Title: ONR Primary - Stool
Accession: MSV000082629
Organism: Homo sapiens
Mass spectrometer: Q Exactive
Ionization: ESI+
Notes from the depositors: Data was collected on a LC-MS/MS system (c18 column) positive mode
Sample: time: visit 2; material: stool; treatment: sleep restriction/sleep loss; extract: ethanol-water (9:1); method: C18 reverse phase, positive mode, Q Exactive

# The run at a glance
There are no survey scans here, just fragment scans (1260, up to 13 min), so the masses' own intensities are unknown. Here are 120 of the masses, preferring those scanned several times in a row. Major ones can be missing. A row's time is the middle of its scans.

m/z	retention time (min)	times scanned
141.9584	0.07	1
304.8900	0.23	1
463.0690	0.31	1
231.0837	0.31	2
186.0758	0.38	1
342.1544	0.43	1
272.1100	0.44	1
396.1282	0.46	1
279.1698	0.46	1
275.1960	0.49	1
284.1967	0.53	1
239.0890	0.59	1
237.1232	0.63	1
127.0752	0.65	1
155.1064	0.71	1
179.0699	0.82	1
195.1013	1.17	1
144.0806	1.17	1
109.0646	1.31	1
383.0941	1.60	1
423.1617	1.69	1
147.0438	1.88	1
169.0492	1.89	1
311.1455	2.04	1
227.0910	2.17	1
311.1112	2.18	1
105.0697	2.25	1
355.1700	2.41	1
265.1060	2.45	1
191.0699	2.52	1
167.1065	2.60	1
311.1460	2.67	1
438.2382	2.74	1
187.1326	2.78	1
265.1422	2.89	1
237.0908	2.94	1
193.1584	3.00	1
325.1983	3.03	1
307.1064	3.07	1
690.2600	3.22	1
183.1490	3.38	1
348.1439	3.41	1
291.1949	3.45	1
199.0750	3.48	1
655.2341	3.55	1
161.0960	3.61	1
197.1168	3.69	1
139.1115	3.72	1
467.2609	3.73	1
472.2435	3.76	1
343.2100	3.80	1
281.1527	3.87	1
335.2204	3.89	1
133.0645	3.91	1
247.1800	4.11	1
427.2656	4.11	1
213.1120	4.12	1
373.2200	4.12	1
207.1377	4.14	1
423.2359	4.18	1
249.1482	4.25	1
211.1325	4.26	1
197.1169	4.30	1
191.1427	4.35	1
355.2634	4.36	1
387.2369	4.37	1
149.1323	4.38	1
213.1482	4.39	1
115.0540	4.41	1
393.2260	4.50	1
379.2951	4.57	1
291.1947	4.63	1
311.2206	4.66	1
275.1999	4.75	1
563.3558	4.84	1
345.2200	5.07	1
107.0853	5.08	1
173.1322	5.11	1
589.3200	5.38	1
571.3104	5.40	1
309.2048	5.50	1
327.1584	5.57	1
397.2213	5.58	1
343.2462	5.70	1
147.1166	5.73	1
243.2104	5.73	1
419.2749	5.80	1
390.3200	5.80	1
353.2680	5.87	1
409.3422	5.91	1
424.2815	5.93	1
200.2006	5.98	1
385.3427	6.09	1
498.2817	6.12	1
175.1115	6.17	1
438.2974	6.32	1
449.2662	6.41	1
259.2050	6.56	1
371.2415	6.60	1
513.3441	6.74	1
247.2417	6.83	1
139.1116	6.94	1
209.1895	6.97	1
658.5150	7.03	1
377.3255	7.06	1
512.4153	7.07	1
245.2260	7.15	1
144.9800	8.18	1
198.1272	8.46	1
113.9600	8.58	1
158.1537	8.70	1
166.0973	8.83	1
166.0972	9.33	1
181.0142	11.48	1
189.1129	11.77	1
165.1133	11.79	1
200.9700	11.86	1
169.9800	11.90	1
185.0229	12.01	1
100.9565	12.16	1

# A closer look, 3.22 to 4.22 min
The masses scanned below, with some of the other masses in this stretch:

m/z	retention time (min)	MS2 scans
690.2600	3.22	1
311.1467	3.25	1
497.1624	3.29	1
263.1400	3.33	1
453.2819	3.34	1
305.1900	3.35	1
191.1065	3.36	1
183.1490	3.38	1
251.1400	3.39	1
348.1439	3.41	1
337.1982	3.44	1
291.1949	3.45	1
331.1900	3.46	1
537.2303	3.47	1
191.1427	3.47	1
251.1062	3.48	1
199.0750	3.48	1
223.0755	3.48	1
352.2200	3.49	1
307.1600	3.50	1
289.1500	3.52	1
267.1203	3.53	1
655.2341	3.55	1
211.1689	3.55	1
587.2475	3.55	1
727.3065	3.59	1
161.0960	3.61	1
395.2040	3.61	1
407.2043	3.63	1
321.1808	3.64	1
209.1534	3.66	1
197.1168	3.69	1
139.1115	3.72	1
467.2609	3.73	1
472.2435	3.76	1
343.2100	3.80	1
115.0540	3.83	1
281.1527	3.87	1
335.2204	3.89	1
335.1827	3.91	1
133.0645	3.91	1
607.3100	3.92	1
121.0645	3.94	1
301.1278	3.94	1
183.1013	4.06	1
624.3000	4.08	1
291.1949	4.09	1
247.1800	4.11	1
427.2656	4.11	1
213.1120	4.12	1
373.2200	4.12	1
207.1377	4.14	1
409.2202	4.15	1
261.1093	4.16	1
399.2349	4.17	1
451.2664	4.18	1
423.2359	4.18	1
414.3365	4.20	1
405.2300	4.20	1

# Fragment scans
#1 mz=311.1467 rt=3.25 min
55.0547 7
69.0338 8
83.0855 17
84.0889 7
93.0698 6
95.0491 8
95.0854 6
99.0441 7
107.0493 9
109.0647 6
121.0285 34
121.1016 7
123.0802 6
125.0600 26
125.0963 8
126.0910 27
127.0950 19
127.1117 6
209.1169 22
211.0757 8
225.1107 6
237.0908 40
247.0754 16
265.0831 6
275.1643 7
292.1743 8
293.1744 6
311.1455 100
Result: Low-mass fragments fit 127.1117 C8H15O+, 126.0910 C7H12NO+, 125.0963 C8H13O+, 125.0600 C7H9O2+, 123.0802 C8H11O+, 121.1016 C9H13+, 109.0647 C7H9O+, 107.0493 C7H7O+, 99.0441 C5H7O2+, 95.0854 C7H11+, 95.0491 C6H7O+, 93.0698 C7H9+, 83.0855 C6H11+, 69.0338 C4H5O+, 55.0547 C4H7+. Formula: undetermined. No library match.

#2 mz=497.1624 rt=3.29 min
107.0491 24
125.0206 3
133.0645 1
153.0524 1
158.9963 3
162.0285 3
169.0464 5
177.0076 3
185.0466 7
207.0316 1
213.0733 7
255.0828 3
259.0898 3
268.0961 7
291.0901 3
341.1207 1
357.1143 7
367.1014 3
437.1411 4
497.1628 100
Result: Likely formula C21H30O12 ([M+Na]+, ion C21H30NaO12+). A better scan would help confirm this. Confidence 0.89.
Peak assignments:
  107.0491: C7H7O+
  125.0206: C4H6NaO3+
  133.0645: C9H9O+
  153.0524: C6H10NaO3+
  162.0285: C7H7NaO3+•
  169.0464: C6H10NaO4+
  213.0733: C8H14NaO5+
  255.0828: C10H16NaO6+
  341.1207: C14H22NaO8+ (loss of C7H8O4)
  357.1143: C14H22NaO9+ (loss of C7H8O3)
  367.1014: C17H19O9+
  437.1411: C19H26NaO10+ (loss of C2H4O2)
  497.1628: C21H30NaO12+ (precursor)

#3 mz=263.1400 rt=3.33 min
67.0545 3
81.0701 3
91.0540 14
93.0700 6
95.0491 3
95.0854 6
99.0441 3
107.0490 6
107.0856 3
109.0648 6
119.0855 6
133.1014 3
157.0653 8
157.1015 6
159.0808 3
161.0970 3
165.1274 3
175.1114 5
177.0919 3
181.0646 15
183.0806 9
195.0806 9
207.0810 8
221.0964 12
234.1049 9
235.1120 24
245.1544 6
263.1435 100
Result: Low-mass fragments fit 165.1274 C11H17O+, 157.1015 C12H13+, 133.1014 C10H13+, 119.0855 C9H11+, 109.0648 C7H9O+, 107.0856 C8H11+, 107.0490 C7H7O+, 99.0441 C5H7O2+, 95.0854 C7H11+, 95.0491 C6H7O+, 93.0700 C7H9+, 91.0540 C7H7+, 81.0701 C6H9+, 67.0545 C5H7+. Often a marker: 91.0540 (benzyl or tropylium); isomers are possible. Formula: undetermined. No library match.

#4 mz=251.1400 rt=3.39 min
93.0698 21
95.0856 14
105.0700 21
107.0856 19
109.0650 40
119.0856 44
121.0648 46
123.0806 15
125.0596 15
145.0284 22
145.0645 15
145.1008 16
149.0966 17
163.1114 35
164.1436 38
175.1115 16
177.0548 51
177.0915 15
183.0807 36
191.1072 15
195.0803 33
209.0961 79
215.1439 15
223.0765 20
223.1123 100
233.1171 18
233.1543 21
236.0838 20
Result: Low-mass fragments fit 164.1436 C11H18N+, 163.1114 C11H15O+, 145.1008 C11H13+, 125.0596 C7H9O2+, 123.0806 C8H11O+, 121.0648 C8H9O+, 119.0856 C9H11+, 109.0650 C7H9O+, 107.0856 C8H11+, 105.0700 C8H9+, 95.0856 C7H11+, 93.0698 C7H9+. Formula: undetermined. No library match.

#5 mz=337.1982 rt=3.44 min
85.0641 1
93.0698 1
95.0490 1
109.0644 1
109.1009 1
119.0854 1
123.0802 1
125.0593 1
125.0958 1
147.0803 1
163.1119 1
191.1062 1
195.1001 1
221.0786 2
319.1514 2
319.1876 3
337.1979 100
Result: Ion formula probably C17H30NaO5+. Confidence 0.60.
Peak assignments:
  85.0641: C5H9O+
  93.0698: C7H9+
  95.0490: C6H7O+
  109.0644: C7H9O+
  109.1009: C8H13+
  119.0854: C9H11+
  123.0802: C8H11O+
  125.0593: C7H9O2+
  125.0958: C8H13O+
  147.0803: C10H11O+
  163.1119: C11H15O+
  221.0786: C10H14NaO4+ (loss of C7H16O)
  319.1876: C17H28NaO4+ (loss of H2O)
  337.1979: C17H30NaO5+ (precursor)

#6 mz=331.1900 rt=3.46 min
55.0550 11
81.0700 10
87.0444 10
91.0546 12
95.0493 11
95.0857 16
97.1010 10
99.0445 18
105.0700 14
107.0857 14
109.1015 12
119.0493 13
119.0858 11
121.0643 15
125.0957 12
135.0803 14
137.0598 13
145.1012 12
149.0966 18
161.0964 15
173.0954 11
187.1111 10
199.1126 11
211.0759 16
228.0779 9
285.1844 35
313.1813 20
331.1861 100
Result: Mass differences fit CH2O2 to 285.1844. Low-mass fragments fit 145.1012 C11H13+, 137.0598 C8H9O2+, 135.0803 C9H11O+, 125.0957 C8H13O+, 121.0643 C8H9O+, 119.0858 C9H11+, 109.1015 C8H13+, 107.0857 C8H11+, 105.0700 C8H9+, 99.0445 C5H7O2+, 97.1010 C7H13+, 95.0857 C7H11+, 95.0493 C6H7O+, 91.0546 C7H7+, 87.0444 C4H7O2+, 81.0700 C6H9+. Often a marker: 91.0546 (benzyl or tropylium); isomers are possible. Formula: undetermined. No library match.

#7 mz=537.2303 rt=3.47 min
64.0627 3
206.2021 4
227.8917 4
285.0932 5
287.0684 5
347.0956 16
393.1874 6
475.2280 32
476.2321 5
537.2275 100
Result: Likely formula C25H38O11 ([M+Na]+, ion C25H38NaO11+).

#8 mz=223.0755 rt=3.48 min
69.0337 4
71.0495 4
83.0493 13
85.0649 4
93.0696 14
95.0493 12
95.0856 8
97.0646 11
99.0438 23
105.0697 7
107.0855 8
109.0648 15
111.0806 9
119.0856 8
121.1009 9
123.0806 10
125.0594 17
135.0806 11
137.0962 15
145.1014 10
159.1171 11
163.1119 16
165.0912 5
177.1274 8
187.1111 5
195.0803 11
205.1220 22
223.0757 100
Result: Likely formula C15H10O2 ([M+H]+, ion C15H11O2+).

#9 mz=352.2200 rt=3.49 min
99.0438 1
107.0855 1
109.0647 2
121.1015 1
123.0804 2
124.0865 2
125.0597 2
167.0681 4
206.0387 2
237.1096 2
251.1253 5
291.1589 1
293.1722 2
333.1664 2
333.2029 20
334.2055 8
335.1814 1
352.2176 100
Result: Low-mass fragments fit 125.0597 C7H9O2+, 124.0865 C6H10N3+, 123.0804 C8H11O+, 121.1015 C9H13+, 109.0647 C7H9O+, 107.0855 C8H11+, 99.0438 C5H7O2+. Formula: undetermined. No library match.

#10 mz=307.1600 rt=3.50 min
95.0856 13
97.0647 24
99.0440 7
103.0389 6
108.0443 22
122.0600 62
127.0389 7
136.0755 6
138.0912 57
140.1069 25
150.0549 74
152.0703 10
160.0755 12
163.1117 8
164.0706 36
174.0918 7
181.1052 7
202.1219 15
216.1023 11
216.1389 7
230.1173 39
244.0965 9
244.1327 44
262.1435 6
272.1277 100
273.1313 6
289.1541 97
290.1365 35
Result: Low-mass fragments fit 140.1069 C8H14NO+, 138.0912 C8H12NO+, 136.0755 C8H10NO+, 122.0600 C7H8NO+, 108.0443 C6H6NO+, 103.0389 C4H7O3+, 99.0440 C5H7O2+, 97.0647 C6H9O+, 95.0856 C7H11+. Formula: undetermined. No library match.

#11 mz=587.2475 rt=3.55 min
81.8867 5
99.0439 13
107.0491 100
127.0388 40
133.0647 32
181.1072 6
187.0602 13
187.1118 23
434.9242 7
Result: Ion formula probably C31H39O11+. Confidence 0.87.
Peak assignments:
  99.0439: C5H7O2+
  107.0491: C7H7O+
  127.0388: C6H7O3+
  133.0647: C9H9O+
  181.1072: C7H17O5+
  187.0602: C8H11O5+
  187.1118: C13H15O+

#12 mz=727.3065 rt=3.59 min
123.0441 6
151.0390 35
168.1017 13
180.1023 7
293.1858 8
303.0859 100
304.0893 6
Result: Low-mass fragments fit 123.0441 C7H7O2+. Formula candidates: C37H47N2O13+ 0.26. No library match.

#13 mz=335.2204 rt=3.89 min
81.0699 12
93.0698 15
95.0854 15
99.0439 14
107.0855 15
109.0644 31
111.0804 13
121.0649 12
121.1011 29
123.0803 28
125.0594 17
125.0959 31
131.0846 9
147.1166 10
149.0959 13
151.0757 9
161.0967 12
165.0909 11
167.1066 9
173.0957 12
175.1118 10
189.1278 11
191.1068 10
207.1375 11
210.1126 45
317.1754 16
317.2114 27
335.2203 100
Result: Ion formula C20H31O4+; adduct and structure open. Confidence 0.95.
Peak assignments:
  81.0699: C6H9+
  93.0698: C7H9+
  95.0854: C7H11+
  99.0439: C5H7O2+
  107.0855: C8H11+
  109.0644: C7H9O+
  111.0804: C7H11O+
  121.0649: C8H9O+
  121.1011: C9H13+
  123.0803: C8H11O+
  125.0594: C7H9O2+
  125.0959: C8H13O+
  131.0846: C10H11+
  147.1166: C11H15+ (loss of C9H16O4)
  149.0959: C10H13O+ (loss of C10H18O3)
  151.0757: C9H11O2+ (loss of C11H20O2)
  161.0967: C11H13O+ (loss of C9H18O3)
  165.0909: C10H13O2+ (loss of C10H18O2)
  167.1066: C10H15O2+ (loss of C10H16O2)
  173.0957: C12H13O+ (loss of C8H18O3)
  175.1118: C12H15O+ (loss of C8H16O3)
  189.1278: C13H17O+ (loss of C7H14O3)
  191.1068: C12H15O2+ (loss of C8H16O2)
  207.1375: C13H19O2+ (loss of C7H12O2)
  317.2114: C20H29O3+ (loss of H2O)
  335.2203: C20H31O4+ (precursor)

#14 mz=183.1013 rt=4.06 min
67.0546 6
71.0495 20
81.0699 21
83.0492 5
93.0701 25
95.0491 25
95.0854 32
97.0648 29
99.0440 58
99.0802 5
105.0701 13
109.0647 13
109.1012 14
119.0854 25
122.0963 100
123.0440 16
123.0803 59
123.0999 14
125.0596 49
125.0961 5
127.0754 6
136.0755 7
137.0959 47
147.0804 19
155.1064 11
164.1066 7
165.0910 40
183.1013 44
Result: Ion formula C10H15O3+; adduct and structure open. Confidence 1.00.
Peak assignments:
  67.0546: C5H7+ (loss of C5H8O3)
  71.0495: C4H7O+ (loss of C6H8O2)
  81.0699: C6H9+ (loss of C4H6O3)
  83.0492: C5H7O+ (loss of C5H8O2)
  93.0701: C7H9+ (loss of C3H6O3)
  95.0491: C6H7O+ (loss of C4H8O2)
  95.0854: C7H11+ (loss of C3H4O3)
  97.0648: C6H9O+ (loss of C4H6O2)
  99.0440: C5H7O2+ (loss of C5H8O)
  99.0802: C6H11O+ (loss of C4H4O2)
  105.0701: C8H9+ (loss of C2H6O3)
  109.0647: C7H9O+ (loss of C3H6O2)
  109.1012: C8H13+ (loss of C2H2O3)
  119.0854: C9H11+ (loss of CH2O2 + H2O)
  123.0440: C7H7O2+ (loss of C3H8O)
  123.0803: C8H11O+ (loss of C2H4O2)
  125.0596: C7H9O2+ (loss of C3H6O)
  125.0961: C8H13O+ (loss of C2H2O2)
  127.0754: C7H11O2+ (loss of C3H4O)
  137.0959: C9H13O+ (loss of CH2O2)
  147.0804: C10H11O+ (loss of 2 H2O)
  155.1064: C9H15O2+ (loss of CO)
  165.0910: C10H13O2+ (loss of H2O)
  183.1013: C10H15O3+ (precursor)

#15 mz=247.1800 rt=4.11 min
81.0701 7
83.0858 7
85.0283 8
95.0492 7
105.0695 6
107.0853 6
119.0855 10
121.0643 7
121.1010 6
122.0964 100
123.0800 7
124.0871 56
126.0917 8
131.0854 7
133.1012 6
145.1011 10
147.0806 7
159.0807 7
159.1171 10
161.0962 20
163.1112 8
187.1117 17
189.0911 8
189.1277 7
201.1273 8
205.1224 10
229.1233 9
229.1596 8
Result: Ion formula probably C15H23N2O+. Confidence 0.57.
Peak assignments:
  81.0701: C6H9+ (loss of C9H14N2O)
  83.0858: C6H11+ (loss of C9H12N2O)
  95.0492: C6H7O+ (loss of C9H16N2)
  105.0695: C8H9+ (loss of C7H14N2O)
  107.0853: C8H11+ (loss of C7H12N2O)
  119.0855: C9H11+ (loss of C6H12N2O)
  121.0643: C8H9O+ (loss of C7H14N2)
  121.1010: C9H13+ (loss of C6H10N2O)
  122.0964: C8H12N+ (loss of C7H11NO)
  123.0800: C8H11O+ (loss of C7H12N2)
  131.0854: C10H11+ (loss of C5H12N2O)
  133.1012: C10H13+ (loss of C5H10N2O)
  145.1011: C11H13+ (loss of C4H10N2O)
  147.0806: C10H11O+ (loss of C5H12N2)
  159.0807: C11H11O+ (loss of C4H12N2)
  159.1171: C12H15+ (loss of C3H8N2O)
  161.0962: C11H13O+ (loss of C4H10N2)
  163.1112: C11H15O+ (loss of C4H8N2)
  187.1117: C13H15O+ (loss of C2H8N2)
  189.1277: C13H17O+ (loss of C2H6N2)
  201.1273: C14H17O+ (loss of CH6N2)

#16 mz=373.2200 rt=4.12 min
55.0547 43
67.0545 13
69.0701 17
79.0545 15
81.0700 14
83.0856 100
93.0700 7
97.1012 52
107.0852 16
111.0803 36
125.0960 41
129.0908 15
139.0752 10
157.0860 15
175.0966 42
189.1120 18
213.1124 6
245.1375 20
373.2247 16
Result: Ion formula probably C19H33O7+. Confidence 0.88.
Peak assignments:
  55.0547: C4H7+
  67.0545: C5H7+
  69.0701: C5H9+
  79.0545: C6H7+
  81.0700: C6H9+
  83.0856: C6H11+
  93.0700: C7H9+
  97.1012: C7H13+
  107.0852: C8H11+
  111.0803: C7H11O+
  125.0960: C8H13O+
  129.0908: C7H13O2+
  139.0752: C8H11O2+
  157.0860: C8H13O3+
  175.0966: C8H15O4+ (loss of C11H18O3)
  189.1120: C9H17O4+ (loss of C10H16O3)
  213.1124: C11H17O4+ (loss of C8H16O3)
  245.1375: C12H21O5+ (loss of C7H12O2)
  373.2247: C19H33O7+ (precursor)

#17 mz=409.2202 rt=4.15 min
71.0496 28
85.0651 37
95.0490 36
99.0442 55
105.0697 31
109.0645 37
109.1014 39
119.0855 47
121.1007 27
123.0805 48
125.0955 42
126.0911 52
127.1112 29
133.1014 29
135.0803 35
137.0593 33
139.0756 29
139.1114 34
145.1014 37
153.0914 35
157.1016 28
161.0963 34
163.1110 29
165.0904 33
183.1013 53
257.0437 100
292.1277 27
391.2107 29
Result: Mass differences fit H2O to 391.2107. Low-mass fragments fit 157.1016 C12H13+, 153.0914 C9H13O2+, 145.1014 C11H13+, 139.1114 C9H15O+, 139.0756 C8H11O2+, 135.0803 C9H11O+, 133.1014 C10H13+, 127.1112 C8H15O+, 126.0911 C7H12NO+, 123.0805 C8H11O+, 121.1007 C9H13+, 119.0855 C9H11+, 109.1014 C8H13+, 109.0645 C7H9O+, 105.0697 C8H9+, 99.0442 C5H7O2+, 95.0490 C6H7O+, 85.0651 C5H9O+, 71.0496 C4H7O+. Formula: undetermined. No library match.

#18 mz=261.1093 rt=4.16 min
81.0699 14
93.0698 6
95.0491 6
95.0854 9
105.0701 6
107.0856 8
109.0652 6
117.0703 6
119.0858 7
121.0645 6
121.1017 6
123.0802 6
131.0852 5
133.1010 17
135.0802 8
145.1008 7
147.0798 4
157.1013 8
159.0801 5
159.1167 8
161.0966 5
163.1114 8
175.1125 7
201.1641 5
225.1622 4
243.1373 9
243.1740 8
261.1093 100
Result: Likely formula C13H18O4 ([M+Na]+, ion C13H18NaO4+). Confidence 0.80.
Peak assignments:
  81.0699: C6H9+ (loss of C7H9NaO4)
  93.0698: C7H9+ (loss of C6H9NaO4)
  95.0491: C6H7O+ (loss of C7H11NaO3)
  95.0854: C7H11+ (loss of C6H7NaO4)
  105.0701: C8H9+ (loss of C5H9NaO4)
  107.0856: C8H11+ (loss of C5H7NaO4)
  109.0652: C7H9O+ (loss of C6H9NaO3)
  117.0703: C9H9+ (loss of C4H9NaO4)
  119.0858: C9H11+ (loss of C4H7NaO4)
  121.0645: C8H9O+ (loss of C5H9NaO3)
  121.1017: C9H13+ (loss of C4H5NaO4)
  123.0802: C8H11O+ (loss of C5H7NaO3)
  131.0852: C10H11+ (loss of C3H7NaO4)
  133.1010: C10H13+ (loss of C3H5NaO4)
  135.0802: C9H11O+ (loss of C4H7NaO3)
  145.1008: C11H13+ (loss of C2H5NaO4)
  147.0798: C10H11O+ (loss of C3H7NaO3)
  157.1013: C12H13+
  159.0801: C11H11O+
  159.1167: C12H15+ (loss of CH3NaO4)
  161.0966: C11H13O+ (loss of C2H5NaO3)
  163.1114: C11H15O+ (loss of C2H3NaO3)
  175.1125: C12H15O+ (loss of CH3NaO3)
  261.1093: C13H18NaO4+ (precursor)

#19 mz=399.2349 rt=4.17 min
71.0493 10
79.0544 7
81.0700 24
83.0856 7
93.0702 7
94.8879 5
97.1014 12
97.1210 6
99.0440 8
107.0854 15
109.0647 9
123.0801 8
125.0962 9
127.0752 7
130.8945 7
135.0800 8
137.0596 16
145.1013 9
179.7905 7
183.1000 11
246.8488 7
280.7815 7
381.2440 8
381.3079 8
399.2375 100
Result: Ion formula probably C19H36NaO7+.
Peak assignments:
  71.0493: C4H7O+
  79.0544: C6H7+
  81.0700: C6H9+
  83.0856: C6H11+
  93.0702: C7H9+
  97.1014: C7H13+
  99.0440: C5H7O2+
  107.0854: C8H11+
  109.0647: C7H9O+
  123.0801: C8H11O+
  125.0962: C8H13O+
  127.0752: C7H11O2+
  135.0800: C9H11O+
  137.0596: C8H9O2+
  145.1013: C11H13+
  183.1000: C8H16NaO3+
  399.2375: C19H36NaO7+ (precursor)

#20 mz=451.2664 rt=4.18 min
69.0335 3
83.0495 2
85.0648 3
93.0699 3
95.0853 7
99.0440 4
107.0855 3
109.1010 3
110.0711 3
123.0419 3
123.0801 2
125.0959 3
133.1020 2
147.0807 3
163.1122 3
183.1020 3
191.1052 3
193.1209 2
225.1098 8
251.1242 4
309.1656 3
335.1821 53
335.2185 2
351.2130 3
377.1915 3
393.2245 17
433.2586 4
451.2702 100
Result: Low-mass fragments fit 163.1122 C11H15O+, 125.0959 C8H13O+, 110.0711 C5H8N3+, 109.1010 C8H13+, 107.0855 C8H11+, 99.0440 C5H7O2+, 95.0853 C7H11+, 93.0699 C7H9+, 85.0648 C5H9O+, 69.0335 C4H5O+. Formula candidates: C23H40NaO7+ 0.11; C21H35N6O5+ 0.09. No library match.

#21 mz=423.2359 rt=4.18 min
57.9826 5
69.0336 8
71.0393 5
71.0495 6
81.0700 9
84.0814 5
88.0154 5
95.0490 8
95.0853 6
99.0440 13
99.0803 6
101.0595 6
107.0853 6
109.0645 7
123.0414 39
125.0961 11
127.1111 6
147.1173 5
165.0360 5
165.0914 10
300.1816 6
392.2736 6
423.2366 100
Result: Low-mass fragments fit 165.0914 C10H13O2+, 147.1173 C11H15+, 125.0961 C8H13O+, 109.0645 C7H9O+, 107.0853 C8H11+, 101.0595 C5H9O2+, 99.0803 C6H11O+, 99.0440 C5H7O2+, 95.0853 C7H11+, 95.0490 C6H7O+, 81.0700 C6H9+, 71.0495 C4H7O+, 69.0336 C4H5O+. Formula: undetermined. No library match.

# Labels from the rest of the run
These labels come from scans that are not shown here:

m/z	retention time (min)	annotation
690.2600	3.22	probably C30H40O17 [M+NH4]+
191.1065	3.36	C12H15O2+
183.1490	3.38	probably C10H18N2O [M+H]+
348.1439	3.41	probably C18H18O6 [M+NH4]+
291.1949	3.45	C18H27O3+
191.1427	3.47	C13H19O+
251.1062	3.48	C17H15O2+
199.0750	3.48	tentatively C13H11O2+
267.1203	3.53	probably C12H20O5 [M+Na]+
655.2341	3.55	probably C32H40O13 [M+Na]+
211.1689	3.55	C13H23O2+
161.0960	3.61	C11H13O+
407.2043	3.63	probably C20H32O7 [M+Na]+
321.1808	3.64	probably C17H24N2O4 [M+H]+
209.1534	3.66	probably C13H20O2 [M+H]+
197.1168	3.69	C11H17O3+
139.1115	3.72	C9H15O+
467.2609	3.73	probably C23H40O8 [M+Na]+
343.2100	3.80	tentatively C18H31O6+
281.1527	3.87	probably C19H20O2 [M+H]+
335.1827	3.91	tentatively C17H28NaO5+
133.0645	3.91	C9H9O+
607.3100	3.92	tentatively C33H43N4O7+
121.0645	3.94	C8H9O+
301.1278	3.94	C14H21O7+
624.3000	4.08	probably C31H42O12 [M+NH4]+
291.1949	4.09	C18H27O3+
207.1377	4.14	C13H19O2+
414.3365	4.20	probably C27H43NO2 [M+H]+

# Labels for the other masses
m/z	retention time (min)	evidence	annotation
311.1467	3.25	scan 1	unknown
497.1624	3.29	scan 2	probably C21H30O12 [M+Na]+
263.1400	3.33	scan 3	unknown
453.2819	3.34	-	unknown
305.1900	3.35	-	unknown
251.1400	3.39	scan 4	unknown
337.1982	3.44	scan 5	tentatively C17H30NaO5+
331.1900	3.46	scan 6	unknown
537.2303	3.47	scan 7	probably C25H38O11 [M+Na]+
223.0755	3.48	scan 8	probably C15H10O2 [M+H]+
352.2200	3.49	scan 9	unknown
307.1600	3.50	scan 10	unknown
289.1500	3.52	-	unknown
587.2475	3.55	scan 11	tentatively C31H39O11+
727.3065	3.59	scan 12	unknown
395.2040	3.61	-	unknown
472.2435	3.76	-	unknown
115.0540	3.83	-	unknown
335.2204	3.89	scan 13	C20H31O4+
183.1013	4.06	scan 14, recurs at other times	C10H15O3+ (perhaps background, or a peak's tail)
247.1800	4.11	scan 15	tentatively C15H23N2O+
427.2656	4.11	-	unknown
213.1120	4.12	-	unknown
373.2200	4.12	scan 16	tentatively C19H33O7+
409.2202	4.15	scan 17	unknown
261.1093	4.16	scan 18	probably C13H18O4 [M+Na]+
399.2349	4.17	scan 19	tentatively C19H36NaO7+
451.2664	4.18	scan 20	unknown
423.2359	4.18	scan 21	unknown
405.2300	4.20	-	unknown